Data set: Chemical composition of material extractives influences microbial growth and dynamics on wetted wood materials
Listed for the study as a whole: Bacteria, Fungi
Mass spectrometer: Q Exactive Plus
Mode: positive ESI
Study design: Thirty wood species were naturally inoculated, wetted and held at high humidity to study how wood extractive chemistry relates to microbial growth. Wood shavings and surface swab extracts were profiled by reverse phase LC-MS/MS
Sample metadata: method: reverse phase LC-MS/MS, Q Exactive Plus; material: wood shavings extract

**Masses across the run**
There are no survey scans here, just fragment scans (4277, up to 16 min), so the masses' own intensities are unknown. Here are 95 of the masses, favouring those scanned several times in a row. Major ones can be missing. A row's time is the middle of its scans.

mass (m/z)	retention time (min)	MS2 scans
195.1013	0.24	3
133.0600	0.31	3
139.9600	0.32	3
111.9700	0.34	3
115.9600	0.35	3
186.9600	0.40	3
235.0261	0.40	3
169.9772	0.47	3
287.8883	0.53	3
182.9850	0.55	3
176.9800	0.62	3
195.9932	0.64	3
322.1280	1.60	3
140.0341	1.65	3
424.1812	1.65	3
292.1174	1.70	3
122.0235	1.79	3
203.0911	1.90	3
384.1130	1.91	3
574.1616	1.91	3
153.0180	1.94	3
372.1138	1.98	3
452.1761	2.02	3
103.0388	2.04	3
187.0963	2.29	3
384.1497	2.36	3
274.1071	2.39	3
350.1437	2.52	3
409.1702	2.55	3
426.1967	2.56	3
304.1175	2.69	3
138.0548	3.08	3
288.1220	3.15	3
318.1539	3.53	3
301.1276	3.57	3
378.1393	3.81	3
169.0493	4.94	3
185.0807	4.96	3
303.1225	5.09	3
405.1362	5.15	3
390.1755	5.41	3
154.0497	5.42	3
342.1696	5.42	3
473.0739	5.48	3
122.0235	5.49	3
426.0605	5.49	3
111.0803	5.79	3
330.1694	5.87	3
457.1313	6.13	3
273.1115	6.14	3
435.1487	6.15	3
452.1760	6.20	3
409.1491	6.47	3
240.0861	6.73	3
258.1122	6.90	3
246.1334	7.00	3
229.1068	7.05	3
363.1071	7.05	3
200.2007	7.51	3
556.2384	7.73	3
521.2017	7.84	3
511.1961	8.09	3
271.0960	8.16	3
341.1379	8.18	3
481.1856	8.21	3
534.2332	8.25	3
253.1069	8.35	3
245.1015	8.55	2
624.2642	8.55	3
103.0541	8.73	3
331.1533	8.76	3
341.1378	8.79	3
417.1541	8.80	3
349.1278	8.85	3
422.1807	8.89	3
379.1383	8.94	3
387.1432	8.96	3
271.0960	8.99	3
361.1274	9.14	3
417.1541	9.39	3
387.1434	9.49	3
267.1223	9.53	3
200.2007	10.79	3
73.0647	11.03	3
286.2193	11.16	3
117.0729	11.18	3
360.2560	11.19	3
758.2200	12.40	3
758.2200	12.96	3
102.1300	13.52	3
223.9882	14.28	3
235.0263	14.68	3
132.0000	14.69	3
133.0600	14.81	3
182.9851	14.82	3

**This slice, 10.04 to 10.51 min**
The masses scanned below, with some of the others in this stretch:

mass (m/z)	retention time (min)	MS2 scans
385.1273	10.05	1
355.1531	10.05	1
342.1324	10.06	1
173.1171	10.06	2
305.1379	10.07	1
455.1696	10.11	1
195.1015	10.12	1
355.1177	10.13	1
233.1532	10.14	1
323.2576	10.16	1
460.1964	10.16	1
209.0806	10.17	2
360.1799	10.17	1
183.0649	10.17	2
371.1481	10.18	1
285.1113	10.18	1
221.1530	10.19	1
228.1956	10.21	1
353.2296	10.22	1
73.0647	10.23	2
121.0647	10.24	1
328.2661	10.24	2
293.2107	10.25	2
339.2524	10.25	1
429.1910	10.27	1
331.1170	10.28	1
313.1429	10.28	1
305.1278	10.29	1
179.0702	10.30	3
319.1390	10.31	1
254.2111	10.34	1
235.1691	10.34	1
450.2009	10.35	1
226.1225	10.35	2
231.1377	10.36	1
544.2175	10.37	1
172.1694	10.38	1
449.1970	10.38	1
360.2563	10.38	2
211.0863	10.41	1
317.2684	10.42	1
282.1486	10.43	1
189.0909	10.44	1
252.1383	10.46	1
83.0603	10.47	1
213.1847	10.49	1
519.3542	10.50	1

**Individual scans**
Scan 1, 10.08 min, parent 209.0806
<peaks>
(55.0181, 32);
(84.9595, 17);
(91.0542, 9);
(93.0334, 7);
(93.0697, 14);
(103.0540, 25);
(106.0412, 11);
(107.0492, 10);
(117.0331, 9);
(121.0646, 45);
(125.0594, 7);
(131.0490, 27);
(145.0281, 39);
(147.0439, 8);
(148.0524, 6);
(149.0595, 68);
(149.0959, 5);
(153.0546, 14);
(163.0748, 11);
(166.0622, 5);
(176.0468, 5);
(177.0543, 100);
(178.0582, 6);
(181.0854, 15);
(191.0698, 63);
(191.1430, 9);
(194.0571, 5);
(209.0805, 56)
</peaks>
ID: [M+H]+ of C11H12O4. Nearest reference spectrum Sinapaldehyde, COc1cc(C=CC=O)cc(OC)c1O; the fit is partial, so an isomer is as likely. (Phenols).
Annotated peaks:
  209.0805: C11H13O4+ precursor
  191.0698: C11H11O3+ loss of H2O
  177.0543: C10H9O3+ loss of CH4O
  153.0546: C8H9O3+ loss of C3H4O
  149.0595: C9H9O2+ loss of C2H4O2
  147.0439: C9H7O2+ loss of C2H6O2
  145.0281: C9H5O2+
  131.0490: C9H7O+ loss of C2H6O3
  121.0646: C8H9O+ loss of C3H4O3
  117.0331: C8H5O+ loss of C3H8O3
  107.0492: C7H7O+
  103.0540: C8H7+
  93.0697: C7H9+
  91.0542: C7H7+
  55.0181: C3H3O+

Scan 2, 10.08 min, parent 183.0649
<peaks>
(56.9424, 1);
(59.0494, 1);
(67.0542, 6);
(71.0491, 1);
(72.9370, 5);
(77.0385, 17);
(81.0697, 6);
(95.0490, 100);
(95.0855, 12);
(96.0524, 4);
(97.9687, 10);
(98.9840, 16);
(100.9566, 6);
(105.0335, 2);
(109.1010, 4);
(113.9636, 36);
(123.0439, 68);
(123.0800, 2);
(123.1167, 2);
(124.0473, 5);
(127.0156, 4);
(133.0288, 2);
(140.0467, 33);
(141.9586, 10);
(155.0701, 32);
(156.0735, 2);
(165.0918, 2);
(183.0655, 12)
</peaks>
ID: C9H11O4+; most likely C9H10O4 as [M+H]+. No structure assigned.
Annotated peaks:
  183.0655: C9H11O4+ precursor
  155.0701: C8H11O3+ loss of CO
  140.0467: C7H8O3+•
  123.0439: C7H7O2+ loss of C2H4O2
  95.0855: C7H11+ loss of C2O4
  95.0490: C6H7O+ loss of C3H4O3
  81.0697: C6H9+
  77.0385: C6H5+
  67.0542: C5H7+
Ranked candidates for C9H10O4 [M+H]+:
  32% Syringaldehyde, COc1cc(C=O)cc(OC)c1O
  68% not listed

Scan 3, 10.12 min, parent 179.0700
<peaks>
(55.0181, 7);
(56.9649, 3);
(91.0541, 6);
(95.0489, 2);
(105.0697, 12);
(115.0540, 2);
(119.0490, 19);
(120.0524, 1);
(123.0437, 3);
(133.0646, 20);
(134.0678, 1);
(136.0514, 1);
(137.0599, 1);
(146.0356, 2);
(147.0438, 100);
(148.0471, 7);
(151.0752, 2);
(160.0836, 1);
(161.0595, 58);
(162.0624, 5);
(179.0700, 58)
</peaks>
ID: [M+H]+ of Coniferyl aldehyde (C10H10O3); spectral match. COc1cc(C=CC=O)ccc1O. (Benzenoids / Phenols).
Annotated peaks:
  179.0700: C10H11O3+ precursor
  161.0595: C10H9O2+ loss of H2O
  151.0752: C9H11O2+ loss of CO
  147.0438: C9H7O2+ coumaroyl acylium
  137.0599: C8H9O2+ loss of C2H2O
  133.0646: C9H9O+ loss of CH2O2
  123.0437: C7H7O2+ from *c1ccc(O)c(OC)c1
  119.0490: C8H7O+ loss of C2H4O2
  115.0540: C9H7+ loss of CH2O2 + H2O
  105.0697: C8H9+ loss of C2H2O3
  95.0489: C6H7O+ loss of C4H4O2
  91.0541: C7H7+ benzyl/tropylium
  55.0181: C3H3O+

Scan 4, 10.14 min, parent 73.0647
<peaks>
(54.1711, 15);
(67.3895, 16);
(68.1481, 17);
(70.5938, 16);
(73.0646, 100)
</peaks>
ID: Ion formula C4H9O+; adduct and structure open. A better scan would help confirm this.

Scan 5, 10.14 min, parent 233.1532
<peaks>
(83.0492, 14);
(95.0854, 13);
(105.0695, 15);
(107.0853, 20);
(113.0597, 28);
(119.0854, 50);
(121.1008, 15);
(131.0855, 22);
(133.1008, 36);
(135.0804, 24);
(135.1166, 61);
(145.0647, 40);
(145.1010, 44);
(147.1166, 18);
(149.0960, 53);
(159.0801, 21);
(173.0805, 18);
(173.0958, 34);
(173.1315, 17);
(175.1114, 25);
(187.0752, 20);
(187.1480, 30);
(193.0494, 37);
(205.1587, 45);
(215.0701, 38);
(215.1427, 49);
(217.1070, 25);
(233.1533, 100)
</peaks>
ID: Ion formula C15H21O2+; adduct and structure open.
Annotated peaks:
  233.1533: C15H21O2+ precursor
  215.1427: C15H19O+ loss of H2O
  205.1587: C14H21O+ loss of CO
  187.1480: C14H19+ loss of CH2O2
  175.1114: C12H15O+ loss of C3H6O
  173.1315: C13H17+ loss of C2H4O2
  173.0958: C12H13O+ loss of C3H8O
  159.0801: C11H11O+ loss of C4H10O
  149.0960: C10H13O+ loss of C5H8O
  147.1166: C11H15+ loss of C4H6O2
  145.1010: C11H13+ loss of C4H8O2
  145.0647: C10H9O+ loss of C5H12O
  135.1166: C10H15+ loss of C5H6O2
  135.0804: C9H11O+ loss of C6H10O
  133.1008: C10H13+
  131.0855: C10H11+
  121.1008: C9H13+
  119.0854: C9H11+
  113.0597: C6H9O2+
  107.0853: C8H11+
  105.0695: C8H9+
  95.0854: C7H11+
  83.0492: C5H7O+

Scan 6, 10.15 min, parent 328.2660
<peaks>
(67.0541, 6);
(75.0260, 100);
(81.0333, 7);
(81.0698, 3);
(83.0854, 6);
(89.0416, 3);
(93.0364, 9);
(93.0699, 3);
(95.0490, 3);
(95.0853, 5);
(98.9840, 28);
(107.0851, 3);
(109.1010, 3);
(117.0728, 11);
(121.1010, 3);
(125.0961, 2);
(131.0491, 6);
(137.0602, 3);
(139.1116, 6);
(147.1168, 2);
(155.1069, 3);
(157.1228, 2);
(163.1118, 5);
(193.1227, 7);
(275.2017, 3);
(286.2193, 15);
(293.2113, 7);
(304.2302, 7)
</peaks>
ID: Mass differences fit C3H6 to 286.2193. Fragments with one fitting formula: 139.1116 C9H15O+, 95.0853 C7H11+, 83.0854 C6H11+, 81.0333 C5H5O+, 67.0541 C5H7+.

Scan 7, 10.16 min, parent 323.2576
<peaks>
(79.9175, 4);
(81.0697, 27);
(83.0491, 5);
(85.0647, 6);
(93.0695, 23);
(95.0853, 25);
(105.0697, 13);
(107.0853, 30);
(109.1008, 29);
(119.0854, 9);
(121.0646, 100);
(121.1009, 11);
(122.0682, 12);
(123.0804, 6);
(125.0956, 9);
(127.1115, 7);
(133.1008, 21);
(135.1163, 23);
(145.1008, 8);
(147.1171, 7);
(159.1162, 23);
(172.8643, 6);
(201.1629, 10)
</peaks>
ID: Ion formula C20H35O3+; adduct and structure open.
Annotated peaks:
  159.1162: C12H15+
  147.1171: C11H15+
  145.1008: C11H13+
  135.1163: C10H15+
  133.1008: C10H13+
  127.1115: C8H15O+
  125.0956: C8H13O+
  123.0804: C8H11O+
  121.1009: C9H13+
  121.0646: C8H9O+
  119.0854: C9H11+
  109.1008: C8H13+
  107.0853: C8H11+
  105.0697: C8H9+
  95.0853: C7H11+
  93.0695: C7H9+
  85.0647: C5H9O+
  83.0491: C5H7O+
  81.0697: C6H9+

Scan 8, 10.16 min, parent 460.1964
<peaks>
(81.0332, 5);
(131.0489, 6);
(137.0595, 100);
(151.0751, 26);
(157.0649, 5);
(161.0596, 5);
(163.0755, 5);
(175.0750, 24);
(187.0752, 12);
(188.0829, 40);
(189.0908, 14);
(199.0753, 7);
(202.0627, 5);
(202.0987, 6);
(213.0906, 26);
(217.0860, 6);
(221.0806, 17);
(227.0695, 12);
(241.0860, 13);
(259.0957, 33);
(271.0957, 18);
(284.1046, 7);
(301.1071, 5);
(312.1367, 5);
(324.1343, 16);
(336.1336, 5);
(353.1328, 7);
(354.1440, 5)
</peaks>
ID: Level 4: C24H30NO8+.
Annotated peaks:
  324.1343: C20H20O4+•
  301.1071: C17H17O5+
  271.0957: C16H15O4+
  259.0957: C15H15O4+
  241.0860: C15H13O3+
  227.0695: C14H11O3+
  221.0806: C12H13O4+
  217.0860: C13H13O3+
  213.0906: C14H13O2+
  199.0753: C13H11O2+
  189.0908: C12H13O2+
  188.0829: C12H12O2+•
  187.0752: C12H11O2+
  175.0750: C11H11O2+
  163.0755: C10H11O2+
  161.0596: C10H9O2+
  157.0649: C11H9O+
  151.0751: C9H11O2+
  137.0595: C8H9O2+
  131.0489: C9H7O+
  81.0332: C5H5O+

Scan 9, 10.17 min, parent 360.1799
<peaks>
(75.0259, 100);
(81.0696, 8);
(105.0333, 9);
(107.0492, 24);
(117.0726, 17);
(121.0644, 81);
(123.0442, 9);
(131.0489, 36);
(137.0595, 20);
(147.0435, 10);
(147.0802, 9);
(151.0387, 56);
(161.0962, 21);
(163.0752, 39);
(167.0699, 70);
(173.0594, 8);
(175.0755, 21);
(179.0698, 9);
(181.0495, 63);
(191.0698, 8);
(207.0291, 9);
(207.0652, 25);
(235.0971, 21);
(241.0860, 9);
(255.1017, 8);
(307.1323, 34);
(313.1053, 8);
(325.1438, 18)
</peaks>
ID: Best ion formula, uncertain: C20H26NO5+.
Annotated peaks:
  325.1438: C20H21O4+ loss of H2O + NH3
  307.1323: C20H19O3+ loss of 2 H2O + NH3
  255.1017: C16H15O3+
  241.0860: C15H13O3+
  235.0971: C13H15O4+
  207.0652: C11H11O4+
  207.0291: C10H7O5+
  191.0698: C11H11O3+
  181.0495: C9H9O4+
  179.0698: C10H11O3+
  175.0755: C11H11O2+
  173.0594: C11H9O2+
  167.0699: C9H11O3+
  163.0752: C10H11O2+
  161.0962: C11H13O+
  151.0387: C8H7O3+
  147.0802: C10H11O+
  147.0435: C9H7O2+
  137.0595: C8H9O2+
  131.0489: C9H7O+
  123.0442: C7H7O2+
  121.0644: C8H9O+
  107.0492: C7H7O+
  105.0333: C7H5O+
  81.0696: C6H9+

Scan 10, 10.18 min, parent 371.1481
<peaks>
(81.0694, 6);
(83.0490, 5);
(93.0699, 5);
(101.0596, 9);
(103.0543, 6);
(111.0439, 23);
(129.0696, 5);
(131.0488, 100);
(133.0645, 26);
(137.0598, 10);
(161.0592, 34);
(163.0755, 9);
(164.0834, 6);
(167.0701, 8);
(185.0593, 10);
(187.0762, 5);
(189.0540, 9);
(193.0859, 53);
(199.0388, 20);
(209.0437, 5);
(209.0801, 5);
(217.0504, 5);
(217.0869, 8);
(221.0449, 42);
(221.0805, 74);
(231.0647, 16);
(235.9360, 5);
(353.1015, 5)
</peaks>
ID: Best ion formula, uncertain: C21H23O6+.
Annotated peaks:
  231.0647: C13H11O4+
  221.0805: C12H13O4+
  221.0449: C11H9O5+
  209.0801: C11H13O4+
  209.0437: C10H9O5+
  199.0388: C12H7O3+
  193.0859: C11H13O3+
  189.0540: C11H9O3+
  185.0593: C12H9O2+
  167.0701: C9H11O3+
  163.0755: C10H11O2+
  161.0592: C10H9O2+
  137.0598: C8H9O2+
  133.0645: C9H9O+
  131.0488: C9H7O+
  129.0696: C10H9+
  111.0439: C6H7O2+
  103.0543: C8H7+
  101.0596: C5H9O2+
  93.0699: C7H9+
  83.0490: C5H7O+
  81.0694: C6H9+

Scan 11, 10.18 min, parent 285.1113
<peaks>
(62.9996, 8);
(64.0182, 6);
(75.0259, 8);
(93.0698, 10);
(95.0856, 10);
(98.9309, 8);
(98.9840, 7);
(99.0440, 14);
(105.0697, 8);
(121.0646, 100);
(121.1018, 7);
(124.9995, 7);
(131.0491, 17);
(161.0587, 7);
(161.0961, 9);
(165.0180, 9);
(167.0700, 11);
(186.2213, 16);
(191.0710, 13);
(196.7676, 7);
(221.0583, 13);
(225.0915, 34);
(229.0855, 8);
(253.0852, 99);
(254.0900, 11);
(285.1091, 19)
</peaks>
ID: Ion formula C17H17O4+; adduct and structure open.
Annotated peaks:
  285.1091: C17H17O4+ precursor
  253.0852: C16H13O3+ loss of CH4O
  229.0855: C14H13O3+ loss of C3H4O
  225.0915: C15H13O2+ loss of C2H4O2
  167.0700: C9H11O3+
  165.0180: C8H5O4+
  161.0961: C11H13O+
  161.0587: C10H9O2+
  131.0491: C9H7O+
  121.1018: C9H13+
  121.0646: C8H9O+
  105.0697: C8H9+
  99.0440: C5H7O2+
  95.0856: C7H11+
  93.0698: C7H9+

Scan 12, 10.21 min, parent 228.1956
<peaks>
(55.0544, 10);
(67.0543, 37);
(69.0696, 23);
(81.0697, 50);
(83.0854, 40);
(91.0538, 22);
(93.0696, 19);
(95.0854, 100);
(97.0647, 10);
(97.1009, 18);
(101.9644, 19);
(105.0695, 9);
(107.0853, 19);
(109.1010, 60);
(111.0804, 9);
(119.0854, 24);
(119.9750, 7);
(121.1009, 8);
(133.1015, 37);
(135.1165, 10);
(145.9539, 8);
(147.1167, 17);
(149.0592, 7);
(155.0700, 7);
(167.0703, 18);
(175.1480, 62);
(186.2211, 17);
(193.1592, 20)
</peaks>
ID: Ion formula C13H26NO2+; adduct and structure open. Class: Fatty Acyls.
Annotated peaks:
  193.1592: C13H21O+ loss of H2O + NH3
  175.1480: C13H19+ loss of 2 H2O + NH3
  147.1167: C11H15+
  135.1165: C10H15+
  133.1015: C10H13+
  121.1009: C9H13+
  119.0854: C9H11+
  111.0804: C7H11O+
  109.1010: C8H13+
  107.0853: C8H11+
  105.0695: C8H9+
  97.1009: C7H13+
  97.0647: C6H9O+
  95.0854: C7H11+
  93.0696: C7H9+
  91.0538: C7H7+
  83.0854: C6H11+
  81.0697: C6H9+
  69.0696: C5H9+
  67.0543: C5H7+
  55.0544: C4H7+

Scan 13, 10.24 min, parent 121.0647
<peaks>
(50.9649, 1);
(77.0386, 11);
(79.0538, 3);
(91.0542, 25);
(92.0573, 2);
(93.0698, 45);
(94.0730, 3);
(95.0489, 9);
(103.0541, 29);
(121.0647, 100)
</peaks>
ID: Ion formula C8H9O+; adduct and structure open. Possibly formed in the source.
Annotated peaks:
  121.0647: C8H9O+ precursor
  103.0541: C8H7+ loss of H2O
  95.0489: C6H7O+ loss of C2H2
  93.0698: C7H9+ loss of CO
  91.0542: C7H7+ loss of CH2O
  79.0538: C6H7+ loss of C2H2O
  77.0386: C6H5+ loss of C2H4O

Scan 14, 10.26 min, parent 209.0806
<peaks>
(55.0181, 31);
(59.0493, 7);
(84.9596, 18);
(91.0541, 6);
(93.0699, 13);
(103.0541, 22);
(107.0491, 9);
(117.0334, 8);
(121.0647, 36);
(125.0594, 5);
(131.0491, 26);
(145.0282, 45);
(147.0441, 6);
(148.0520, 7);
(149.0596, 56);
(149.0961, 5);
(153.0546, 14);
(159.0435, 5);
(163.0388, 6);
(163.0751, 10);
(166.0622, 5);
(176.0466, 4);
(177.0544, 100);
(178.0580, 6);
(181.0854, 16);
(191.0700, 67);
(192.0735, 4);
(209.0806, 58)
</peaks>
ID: C11H12O4, [M+H]+: Sinapaldehyde or an isomer (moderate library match). COc1cc(C=CC=O)cc(OC)c1O. Belongs to Benzenoids / Phenols.
Annotated peaks:
  209.0806: C11H13O4+ precursor
  191.0700: C11H11O3+ loss of H2O
  177.0544: C10H9O3+ loss of CH4O
  153.0546: C8H9O3+ loss of C3H4O
  149.0596: C9H9O2+ loss of C2H4O2
  147.0441: C9H7O2+ loss of C2H6O2
  145.0282: C9H5O2+
  131.0491: C9H7O+ loss of C2H6O3
  121.0647: C8H9O+ loss of C3H4O3
  117.0334: C8H5O+ loss of C3H8O3
  107.0491: C7H7O+
  103.0541: C8H7+
  93.0699: C7H9+
  91.0541: C7H7+
  55.0181: C3H3O+

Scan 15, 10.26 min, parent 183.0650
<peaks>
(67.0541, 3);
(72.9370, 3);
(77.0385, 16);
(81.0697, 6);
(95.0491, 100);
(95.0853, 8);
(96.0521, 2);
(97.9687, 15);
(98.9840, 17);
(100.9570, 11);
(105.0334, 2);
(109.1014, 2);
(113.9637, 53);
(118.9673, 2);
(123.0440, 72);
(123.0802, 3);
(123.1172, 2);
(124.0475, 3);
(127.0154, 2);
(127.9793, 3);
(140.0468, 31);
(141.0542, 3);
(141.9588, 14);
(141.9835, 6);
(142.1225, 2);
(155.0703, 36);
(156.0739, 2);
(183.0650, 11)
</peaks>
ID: C9H11O4+; most likely C9H10O4 as [M+H]+. No structure assigned.
Annotated peaks:
  183.0650: C9H11O4+ precursor
  155.0703: C8H11O3+ loss of CO
  140.0468: C7H8O3+•
  123.0440: C7H7O2+ loss of C2H4O2
  95.0853: C7H11+ loss of C2O4
  95.0491: C6H7O+ loss of C3H4O3
  81.0697: C6H9+
  77.0385: C6H5+
Ranked candidates for C9H10O4 [M+H]+:
  32% Syringaldehyde, COc1cc(C=O)cc(OC)c1O
  68% not listed

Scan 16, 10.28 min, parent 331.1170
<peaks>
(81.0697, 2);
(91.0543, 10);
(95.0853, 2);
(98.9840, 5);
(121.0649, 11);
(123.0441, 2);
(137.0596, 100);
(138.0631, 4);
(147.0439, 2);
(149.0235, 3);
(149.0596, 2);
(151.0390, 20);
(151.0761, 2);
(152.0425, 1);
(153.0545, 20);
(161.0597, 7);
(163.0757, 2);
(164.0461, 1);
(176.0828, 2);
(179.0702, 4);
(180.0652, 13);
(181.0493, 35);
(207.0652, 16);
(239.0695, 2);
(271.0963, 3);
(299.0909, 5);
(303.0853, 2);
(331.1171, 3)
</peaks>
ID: C18H19O6+; most likely C18H18O6 as [M+H]+. No structure assigned.
Annotated peaks:
  331.1171: C18H19O6+ precursor
  299.0909: C17H15O5+ loss of CH4O
  207.0652: C11H11O4+
  181.0493: C9H9O4+
  161.0597: C10H9O2+
  153.0545: C8H9O3+
  151.0390: C8H7O3+
  137.0596: C8H9O2+
  121.0649: C8H9O+
  91.0543: C7H7+

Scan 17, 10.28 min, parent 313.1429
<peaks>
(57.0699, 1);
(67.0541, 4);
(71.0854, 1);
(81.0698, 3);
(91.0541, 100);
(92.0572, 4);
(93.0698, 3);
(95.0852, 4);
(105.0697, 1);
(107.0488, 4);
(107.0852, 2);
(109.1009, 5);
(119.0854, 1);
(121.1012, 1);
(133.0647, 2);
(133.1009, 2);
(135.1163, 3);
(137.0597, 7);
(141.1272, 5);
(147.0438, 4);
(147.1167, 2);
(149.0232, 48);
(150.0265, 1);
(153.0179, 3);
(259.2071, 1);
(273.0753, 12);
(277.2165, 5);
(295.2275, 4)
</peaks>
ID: Benzyl butyl phthalate, CCCCOC(=O)c1ccccc1C(=O)OCc1ccccc1 or a close isomer (C19H20O4, [M+H]+). Class: Benzene and substituted derivatives.
Annotated peaks:
  149.0232: C8H5O3+
  137.0597: C8H9O2+
  109.1009: C8H13+
  95.0852: C7H11+
  91.0541: C7H7+

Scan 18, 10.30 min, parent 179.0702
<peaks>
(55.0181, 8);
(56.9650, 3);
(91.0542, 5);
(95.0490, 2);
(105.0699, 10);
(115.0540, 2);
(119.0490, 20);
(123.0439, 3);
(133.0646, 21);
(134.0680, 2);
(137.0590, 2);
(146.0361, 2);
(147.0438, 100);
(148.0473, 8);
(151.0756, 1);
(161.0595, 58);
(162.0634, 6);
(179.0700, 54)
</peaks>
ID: Coniferyl aldehyde, C10H10O3, [M+H]+, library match (level 2). SMILES c1cc(O)c(OC)cc1C=CC=O. Compound class: Phenols.
Annotated peaks:
  179.0700: C10H11O3+ precursor
  161.0595: C10H9O2+ loss of H2O
  151.0756: C9H11O2+ loss of CO
  147.0438: C9H7O2+ coumaroyl acylium
  137.0590: C8H9O2+ loss of C2H2O
  133.0646: C9H9O+ loss of CH2O2
  123.0439: C7H7O2+ from *c1ccc(O)c(OC)c1
  119.0490: C8H7O+ loss of C2H4O2
  115.0540: C9H7+ loss of CH2O2 + H2O
  105.0699: C8H9+ loss of C2H2O3
  95.0490: C6H7O+ loss of C4H4O2
  91.0542: C7H7+ benzyl/tropylium
  55.0181: C3H3O+

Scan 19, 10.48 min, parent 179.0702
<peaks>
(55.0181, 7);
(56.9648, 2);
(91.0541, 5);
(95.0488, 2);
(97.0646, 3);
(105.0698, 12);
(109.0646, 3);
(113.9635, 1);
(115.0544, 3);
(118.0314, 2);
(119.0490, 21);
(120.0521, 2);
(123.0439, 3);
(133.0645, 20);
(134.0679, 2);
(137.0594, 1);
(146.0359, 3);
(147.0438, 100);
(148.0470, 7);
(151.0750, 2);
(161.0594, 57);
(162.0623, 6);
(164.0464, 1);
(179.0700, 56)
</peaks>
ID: [M+H]+, C10H10O3, O(C)c1cc(C=CC=O)ccc1O, Coniferyl aldehyde [level 2]. Compound class: Phenols.
Annotated peaks:
  179.0700: C10H11O3+ precursor
  161.0594: C10H9O2+ loss of H2O
  151.0750: C9H11O2+ loss of CO
  147.0438: C9H7O2+ coumaroyl acylium
  137.0594: C8H9O2+ loss of C2H2O
  133.0645: C9H9O+ loss of CH2O2
  123.0439: C7H7O2+ from *c1ccc(O)c(OC)c1
  119.0490: C8H7O+ loss of C2H4O2
  115.0544: C9H7+ loss of CH2O2 + H2O
  105.0698: C8H9+ loss of C2H2O3
  95.0488: C6H7O+ loss of C4H4O2
  91.0541: C7H7+ benzyl/tropylium
  55.0181: C3H3O+

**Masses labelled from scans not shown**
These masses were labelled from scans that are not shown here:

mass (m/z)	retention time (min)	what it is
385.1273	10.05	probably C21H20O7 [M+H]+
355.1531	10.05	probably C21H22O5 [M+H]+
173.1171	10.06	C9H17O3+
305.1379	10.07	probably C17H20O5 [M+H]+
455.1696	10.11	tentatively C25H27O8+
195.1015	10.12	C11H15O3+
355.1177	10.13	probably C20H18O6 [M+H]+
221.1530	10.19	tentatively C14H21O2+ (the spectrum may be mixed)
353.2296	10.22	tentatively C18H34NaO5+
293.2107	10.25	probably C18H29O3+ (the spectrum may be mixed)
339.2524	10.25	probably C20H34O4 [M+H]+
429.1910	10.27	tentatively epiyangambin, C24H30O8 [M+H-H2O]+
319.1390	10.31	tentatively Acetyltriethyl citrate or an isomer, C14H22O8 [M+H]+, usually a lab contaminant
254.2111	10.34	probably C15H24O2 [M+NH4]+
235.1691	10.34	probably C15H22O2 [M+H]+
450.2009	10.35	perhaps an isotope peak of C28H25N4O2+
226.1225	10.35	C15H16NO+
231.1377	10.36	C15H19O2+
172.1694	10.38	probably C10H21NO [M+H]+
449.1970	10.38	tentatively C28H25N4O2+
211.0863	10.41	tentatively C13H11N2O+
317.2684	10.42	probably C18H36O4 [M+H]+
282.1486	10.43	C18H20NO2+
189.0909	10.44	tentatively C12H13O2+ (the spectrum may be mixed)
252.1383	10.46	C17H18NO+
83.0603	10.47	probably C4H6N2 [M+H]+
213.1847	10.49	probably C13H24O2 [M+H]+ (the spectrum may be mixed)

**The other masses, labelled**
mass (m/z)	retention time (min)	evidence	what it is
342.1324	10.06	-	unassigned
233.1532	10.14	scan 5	C15H21O2+
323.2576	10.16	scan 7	C20H35O3+
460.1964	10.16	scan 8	C24H30NO8+
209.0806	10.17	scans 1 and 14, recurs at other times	tentatively Sinapaldehyde or an isomer, C11H12O4 [M+H]+ (perhaps background, or a peak's tail)
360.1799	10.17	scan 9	tentatively C20H26NO5+
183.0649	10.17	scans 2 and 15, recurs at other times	probably C9H10O4 [M+H]+ (perhaps background, or a peak's tail)
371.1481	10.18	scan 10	tentatively C21H23O6+
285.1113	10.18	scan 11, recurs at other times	C17H17O4+ (perhaps background, or a peak's tail)
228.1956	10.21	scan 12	C13H26NO2+
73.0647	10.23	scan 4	probably C4H9O+
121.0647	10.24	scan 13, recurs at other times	C8H9O+ (perhaps background, or a peak's tail)
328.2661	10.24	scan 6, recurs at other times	unassigned (perhaps background, or a peak's tail)
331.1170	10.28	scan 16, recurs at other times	probably C18H18O6 [M+H]+ (perhaps background, or a peak's tail)
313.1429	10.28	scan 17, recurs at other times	Benzyl butyl phthalate or an isomer, C19H20O4 [M+H]+, usually a lab contaminant (perhaps background, or a peak's tail)
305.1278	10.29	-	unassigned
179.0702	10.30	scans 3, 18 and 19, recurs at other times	putatively Coniferyl aldehyde, C10H10O3 [M+H]+ (perhaps background, or a peak's tail)
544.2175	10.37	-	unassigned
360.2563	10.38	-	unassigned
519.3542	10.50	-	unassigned